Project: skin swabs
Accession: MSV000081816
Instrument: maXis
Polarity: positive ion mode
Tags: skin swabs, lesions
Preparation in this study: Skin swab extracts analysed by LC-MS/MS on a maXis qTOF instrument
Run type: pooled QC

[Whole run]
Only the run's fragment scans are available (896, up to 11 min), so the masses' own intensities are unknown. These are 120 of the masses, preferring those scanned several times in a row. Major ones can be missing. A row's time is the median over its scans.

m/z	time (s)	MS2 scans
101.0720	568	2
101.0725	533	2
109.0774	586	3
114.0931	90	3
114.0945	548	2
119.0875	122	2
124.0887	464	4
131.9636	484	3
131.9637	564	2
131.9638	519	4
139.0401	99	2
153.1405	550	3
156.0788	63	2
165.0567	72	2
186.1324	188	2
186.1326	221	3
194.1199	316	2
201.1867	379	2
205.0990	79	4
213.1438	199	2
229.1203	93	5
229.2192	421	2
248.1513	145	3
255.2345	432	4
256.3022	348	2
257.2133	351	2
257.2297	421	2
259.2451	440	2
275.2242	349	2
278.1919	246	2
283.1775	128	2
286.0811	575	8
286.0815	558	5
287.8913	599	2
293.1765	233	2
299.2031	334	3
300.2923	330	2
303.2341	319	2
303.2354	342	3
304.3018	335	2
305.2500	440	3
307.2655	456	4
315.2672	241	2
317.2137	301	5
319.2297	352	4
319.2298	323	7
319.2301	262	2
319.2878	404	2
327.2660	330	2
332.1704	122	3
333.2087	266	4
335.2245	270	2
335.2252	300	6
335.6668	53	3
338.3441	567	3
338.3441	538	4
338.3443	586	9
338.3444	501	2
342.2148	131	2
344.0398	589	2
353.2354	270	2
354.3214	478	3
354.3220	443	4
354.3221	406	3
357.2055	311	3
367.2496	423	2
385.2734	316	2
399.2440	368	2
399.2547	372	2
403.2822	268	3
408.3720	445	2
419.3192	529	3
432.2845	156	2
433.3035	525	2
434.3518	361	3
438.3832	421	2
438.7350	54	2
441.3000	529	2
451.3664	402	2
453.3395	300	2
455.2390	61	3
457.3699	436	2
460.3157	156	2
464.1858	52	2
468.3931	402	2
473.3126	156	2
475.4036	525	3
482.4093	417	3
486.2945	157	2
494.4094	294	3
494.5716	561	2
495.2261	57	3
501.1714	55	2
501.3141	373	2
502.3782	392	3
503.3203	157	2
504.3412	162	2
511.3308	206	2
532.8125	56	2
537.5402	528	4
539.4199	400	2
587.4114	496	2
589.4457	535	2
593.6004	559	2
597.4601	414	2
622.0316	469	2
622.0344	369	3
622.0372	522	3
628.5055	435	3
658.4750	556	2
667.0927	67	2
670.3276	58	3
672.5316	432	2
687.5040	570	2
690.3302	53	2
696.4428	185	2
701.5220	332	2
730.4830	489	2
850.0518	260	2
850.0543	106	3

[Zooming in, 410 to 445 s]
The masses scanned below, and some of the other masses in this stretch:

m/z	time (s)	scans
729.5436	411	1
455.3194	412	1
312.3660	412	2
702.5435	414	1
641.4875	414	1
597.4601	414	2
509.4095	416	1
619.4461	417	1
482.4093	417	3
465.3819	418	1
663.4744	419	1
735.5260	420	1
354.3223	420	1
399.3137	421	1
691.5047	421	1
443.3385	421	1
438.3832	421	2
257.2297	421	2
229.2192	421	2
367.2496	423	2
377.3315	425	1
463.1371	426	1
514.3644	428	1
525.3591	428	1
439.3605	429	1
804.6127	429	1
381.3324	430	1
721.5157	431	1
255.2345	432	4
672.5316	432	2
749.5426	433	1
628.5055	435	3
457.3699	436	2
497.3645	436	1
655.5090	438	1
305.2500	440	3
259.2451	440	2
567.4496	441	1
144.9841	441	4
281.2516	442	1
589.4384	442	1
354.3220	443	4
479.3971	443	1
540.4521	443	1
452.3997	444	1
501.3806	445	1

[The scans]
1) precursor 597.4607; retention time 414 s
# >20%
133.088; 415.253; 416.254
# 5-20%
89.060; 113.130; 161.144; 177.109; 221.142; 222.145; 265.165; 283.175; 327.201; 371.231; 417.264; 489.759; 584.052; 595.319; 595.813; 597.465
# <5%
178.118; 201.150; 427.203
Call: Ion formula probably C31H65O10+. A better scan would help confirm this.
Peak formulas, by exact mass:
- 415.253 = C18H39O10+
- 371.231 = C16H35O9+
- 327.201 = C14H31O8+
- 283.175 = C12H27O7+
- 265.165 = C12H25O6+
- 201.150 = C11H21O3+
- 89.060 = C4H9O2+
Possible structures for C31H64O10 [M+H]+ (probability):
- CCCCCCCC(CCCCC)OCCOCCOCCOCCOCCOCCOCCOCCOCCO, p=0.11
- CCCCCCCCCCCCCOCCOCCOCCOCCOCCOCCOCCOCCOCCO, p=0.10
- something else, p=0.79

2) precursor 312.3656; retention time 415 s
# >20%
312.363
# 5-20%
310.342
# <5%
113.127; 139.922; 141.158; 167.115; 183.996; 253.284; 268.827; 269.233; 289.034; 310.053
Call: Ion formula probably C21H46N+. A better scan would help confirm this.

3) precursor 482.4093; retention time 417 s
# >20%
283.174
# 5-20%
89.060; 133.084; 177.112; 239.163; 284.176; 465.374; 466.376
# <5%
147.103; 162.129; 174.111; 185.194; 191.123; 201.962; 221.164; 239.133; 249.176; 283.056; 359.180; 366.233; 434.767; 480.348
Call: Likely formula C25H52O7 ([M+NH4]+, ion C25H56NO7+). A better scan would help confirm this.
Peak formulas, by exact mass:
- 465.374 = C25H53O7+ loss of NH3
- 283.174 = C12H27O7+
- 239.163 = C14H23O3+
- 162.129 = C11H16N+
Possible structures for C25H52O7 [M+NH4]+ (probability):
- CCCCCCCCCCCCCOCCOCCOCCOCCOCCOCCO, p=0.18
- CCCCCCCCCCCC(C)OCCOCCOCCOCCOCCOCCO (in silico), p=0.08
- something else, p=0.74

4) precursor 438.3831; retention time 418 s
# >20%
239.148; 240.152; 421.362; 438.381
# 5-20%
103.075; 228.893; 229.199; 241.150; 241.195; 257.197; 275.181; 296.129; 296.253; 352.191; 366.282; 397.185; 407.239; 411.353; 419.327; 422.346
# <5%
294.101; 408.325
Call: Ion formula probably C23H52NO6+. Another ion of the same compound would help confirm this.
Peak formulas, by exact mass:
- 438.381 = precursor
- 422.346 = C22H48NO6+ loss of CH4
- 366.282 = C18H40NO6+ loss of C5H12
- 239.148 = C10H23O6+
- 103.075 = C5H11O2+

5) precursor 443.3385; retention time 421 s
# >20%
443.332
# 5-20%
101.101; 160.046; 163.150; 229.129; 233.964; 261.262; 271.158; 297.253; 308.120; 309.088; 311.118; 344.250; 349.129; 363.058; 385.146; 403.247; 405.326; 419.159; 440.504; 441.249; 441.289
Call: Ion formula probably C23H48NaO6+. Another ion of the same compound would help confirm this.

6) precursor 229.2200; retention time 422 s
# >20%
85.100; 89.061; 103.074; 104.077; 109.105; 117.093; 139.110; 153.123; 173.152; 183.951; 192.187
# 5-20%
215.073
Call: Low-mass fragments fit 89.061 C4H9O2+. No formula scored well. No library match.

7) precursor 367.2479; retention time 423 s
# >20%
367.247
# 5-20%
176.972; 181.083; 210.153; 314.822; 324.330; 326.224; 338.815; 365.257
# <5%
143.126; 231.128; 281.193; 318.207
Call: Composition C19H36NaO5+; not identified further. Another ion of the same compound would help confirm this.

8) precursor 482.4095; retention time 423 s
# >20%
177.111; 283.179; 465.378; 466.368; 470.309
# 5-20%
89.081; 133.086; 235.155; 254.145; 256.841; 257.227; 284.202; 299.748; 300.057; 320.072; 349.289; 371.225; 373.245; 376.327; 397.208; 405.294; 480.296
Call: Ion formula probably C25H56NO7+. A better scan would help confirm this.

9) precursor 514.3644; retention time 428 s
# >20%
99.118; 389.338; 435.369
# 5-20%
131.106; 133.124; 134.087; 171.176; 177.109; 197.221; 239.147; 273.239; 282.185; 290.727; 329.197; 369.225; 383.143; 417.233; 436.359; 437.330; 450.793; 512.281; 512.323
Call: Low-mass fragments fit 133.124 C7H17O2+, 99.118 C7H15+. No formula scored well. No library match.

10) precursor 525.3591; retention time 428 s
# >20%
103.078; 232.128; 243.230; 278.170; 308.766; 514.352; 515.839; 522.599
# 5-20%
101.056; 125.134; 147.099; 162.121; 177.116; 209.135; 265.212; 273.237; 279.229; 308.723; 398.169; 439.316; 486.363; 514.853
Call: Low-mass fragments fit 125.134 C9H17+. No formula scored well. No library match.

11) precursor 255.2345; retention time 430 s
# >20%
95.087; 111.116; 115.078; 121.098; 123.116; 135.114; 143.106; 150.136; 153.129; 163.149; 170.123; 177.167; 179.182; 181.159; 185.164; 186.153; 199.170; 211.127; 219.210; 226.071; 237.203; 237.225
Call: Composition C16H31O2+; not identified further. A better scan would help confirm this.

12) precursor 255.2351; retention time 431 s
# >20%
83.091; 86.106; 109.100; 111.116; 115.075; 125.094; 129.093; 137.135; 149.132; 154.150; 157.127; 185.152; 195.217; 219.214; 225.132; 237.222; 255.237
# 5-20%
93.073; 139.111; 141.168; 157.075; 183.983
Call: Mass differences fit 2 H2O to 219.214. Low-mass fragments fit 129.093 C7H13O2+. No formula scored well. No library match.

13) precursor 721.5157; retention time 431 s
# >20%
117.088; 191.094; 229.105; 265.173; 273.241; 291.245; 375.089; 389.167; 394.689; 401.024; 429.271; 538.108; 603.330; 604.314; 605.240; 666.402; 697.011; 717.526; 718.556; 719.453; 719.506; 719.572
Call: Ion formula probably C36H74NaO12+. Another ion of the same compound would help confirm this.

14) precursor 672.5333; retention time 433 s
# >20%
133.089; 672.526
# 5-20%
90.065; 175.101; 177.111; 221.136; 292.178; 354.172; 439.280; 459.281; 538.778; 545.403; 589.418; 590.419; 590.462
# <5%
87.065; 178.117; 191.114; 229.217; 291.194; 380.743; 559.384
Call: Ion formula probably C34H74NO11+. A better scan would help confirm this.

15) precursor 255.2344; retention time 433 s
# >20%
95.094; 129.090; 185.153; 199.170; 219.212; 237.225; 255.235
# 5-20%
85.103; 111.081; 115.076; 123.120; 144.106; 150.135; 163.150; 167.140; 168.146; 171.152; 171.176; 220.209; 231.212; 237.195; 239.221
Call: Composition C16H31O2+; not identified further. A better scan would help confirm this.

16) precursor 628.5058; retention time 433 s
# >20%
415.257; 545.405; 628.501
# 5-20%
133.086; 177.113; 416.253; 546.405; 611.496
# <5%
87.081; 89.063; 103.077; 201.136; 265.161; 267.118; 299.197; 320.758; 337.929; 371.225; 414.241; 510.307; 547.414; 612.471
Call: Ion formula probably C32H70NO10+. A better scan would help confirm this.

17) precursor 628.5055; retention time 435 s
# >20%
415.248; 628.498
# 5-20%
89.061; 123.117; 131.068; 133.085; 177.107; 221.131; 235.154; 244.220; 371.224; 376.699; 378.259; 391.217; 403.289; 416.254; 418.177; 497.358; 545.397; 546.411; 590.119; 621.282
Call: Ion formula probably C32H70NO10+. A better scan would help confirm this.

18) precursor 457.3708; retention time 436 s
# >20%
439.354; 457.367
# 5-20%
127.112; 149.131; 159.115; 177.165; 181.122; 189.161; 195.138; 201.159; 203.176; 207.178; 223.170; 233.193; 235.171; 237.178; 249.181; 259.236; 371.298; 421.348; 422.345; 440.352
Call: Ion formula probably C30H49O3+.
Peak formulas, by exact mass:
- 457.367 = precursor
- 439.354 = C30H47O2+ loss of H2O
- 421.348 = C30H45O+ loss of 2 H2O
- 371.298 = C25H39O2+ loss of C5H10O
- 235.171 = C15H23O2+
- 223.170 = C14H23O2+
- 195.138 = C12H19O2+
- 181.122 = C11H17O2+
- 177.165 = C13H21+
- 159.115 = C12H15+
- 149.131 = C11H17+
- 127.112 = C8H15O+

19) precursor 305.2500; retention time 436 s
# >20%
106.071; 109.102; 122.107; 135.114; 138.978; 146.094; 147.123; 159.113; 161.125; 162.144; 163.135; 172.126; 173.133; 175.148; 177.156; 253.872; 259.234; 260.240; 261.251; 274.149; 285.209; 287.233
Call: Composition C20H33O2+; not identified further. A better scan would help confirm this.

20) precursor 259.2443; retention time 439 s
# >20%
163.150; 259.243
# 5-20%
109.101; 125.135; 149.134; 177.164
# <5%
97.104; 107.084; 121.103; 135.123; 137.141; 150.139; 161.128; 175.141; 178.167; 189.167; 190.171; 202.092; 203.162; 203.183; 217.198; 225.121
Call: Composition C19H31+; not identified further. A better scan would help confirm this.

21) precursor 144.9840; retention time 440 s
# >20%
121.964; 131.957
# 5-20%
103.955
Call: Likely chromium adduct ion: CrC2H7NO3+.

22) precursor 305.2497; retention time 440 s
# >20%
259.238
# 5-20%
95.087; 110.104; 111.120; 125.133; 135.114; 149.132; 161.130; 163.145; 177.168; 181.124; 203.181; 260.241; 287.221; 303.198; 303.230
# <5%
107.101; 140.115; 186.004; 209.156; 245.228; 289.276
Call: Composition C20H33O2+; not identified further. A better scan would help confirm this.

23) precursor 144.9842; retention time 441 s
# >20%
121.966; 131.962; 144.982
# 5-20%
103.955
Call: Likely chromium adduct ion: CrC2H7NO3+.

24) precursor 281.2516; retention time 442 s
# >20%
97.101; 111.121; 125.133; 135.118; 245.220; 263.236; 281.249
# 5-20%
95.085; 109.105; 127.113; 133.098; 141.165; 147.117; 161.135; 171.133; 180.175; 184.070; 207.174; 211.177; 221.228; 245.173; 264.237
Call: Low-mass fragments fit 141.165 C10H21+, 135.118 C10H15+. No formula scored well. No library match.

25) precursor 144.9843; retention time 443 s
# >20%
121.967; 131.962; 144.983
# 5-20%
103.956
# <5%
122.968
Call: Likely chromium adduct ion: CrC2H7NO3+.

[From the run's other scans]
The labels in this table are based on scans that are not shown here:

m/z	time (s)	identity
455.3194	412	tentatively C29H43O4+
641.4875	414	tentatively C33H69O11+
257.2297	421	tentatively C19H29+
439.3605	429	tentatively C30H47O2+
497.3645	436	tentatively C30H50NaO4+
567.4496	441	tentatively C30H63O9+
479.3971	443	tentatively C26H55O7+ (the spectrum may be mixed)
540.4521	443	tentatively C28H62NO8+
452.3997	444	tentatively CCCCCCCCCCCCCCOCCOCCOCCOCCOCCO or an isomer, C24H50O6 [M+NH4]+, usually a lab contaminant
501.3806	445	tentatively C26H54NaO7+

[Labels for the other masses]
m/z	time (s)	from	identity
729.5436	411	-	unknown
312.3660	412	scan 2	tentatively C21H46N+
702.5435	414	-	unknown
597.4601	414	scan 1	tentatively C31H65O10+
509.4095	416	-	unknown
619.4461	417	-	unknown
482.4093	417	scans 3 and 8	probably C25H52O7 [M+NH4]+
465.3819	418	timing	probably [M+H]+ of the molecule that gives 482.4093 (C25H52O7)
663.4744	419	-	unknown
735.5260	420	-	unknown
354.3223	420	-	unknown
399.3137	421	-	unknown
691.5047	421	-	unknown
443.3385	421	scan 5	tentatively C23H48NaO6+
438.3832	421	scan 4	tentatively C23H52NO6+
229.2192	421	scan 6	unknown
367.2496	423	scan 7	probably C19H36NaO5+
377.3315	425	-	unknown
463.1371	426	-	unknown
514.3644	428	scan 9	unknown
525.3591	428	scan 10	unknown
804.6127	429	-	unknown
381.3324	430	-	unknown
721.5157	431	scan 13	tentatively C36H74NaO12+
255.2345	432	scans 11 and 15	probably C16H31O2+
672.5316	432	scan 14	tentatively C34H74NO11+
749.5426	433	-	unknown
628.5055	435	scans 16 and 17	tentatively C32H70NO10+
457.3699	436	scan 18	tentatively C30H49O3+
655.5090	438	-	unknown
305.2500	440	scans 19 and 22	probably C20H33O2+
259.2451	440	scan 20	probably C19H31+
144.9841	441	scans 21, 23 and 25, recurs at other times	probably a chromium adduct ion (perhaps background, or a peak's tail)
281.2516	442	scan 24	unknown
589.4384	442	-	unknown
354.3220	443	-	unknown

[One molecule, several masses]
- At 417 s, 2 masses probably come from one molecule, C25H52O7: 482.4093 [M+NH4]+ and 465.3819 [M+H]+.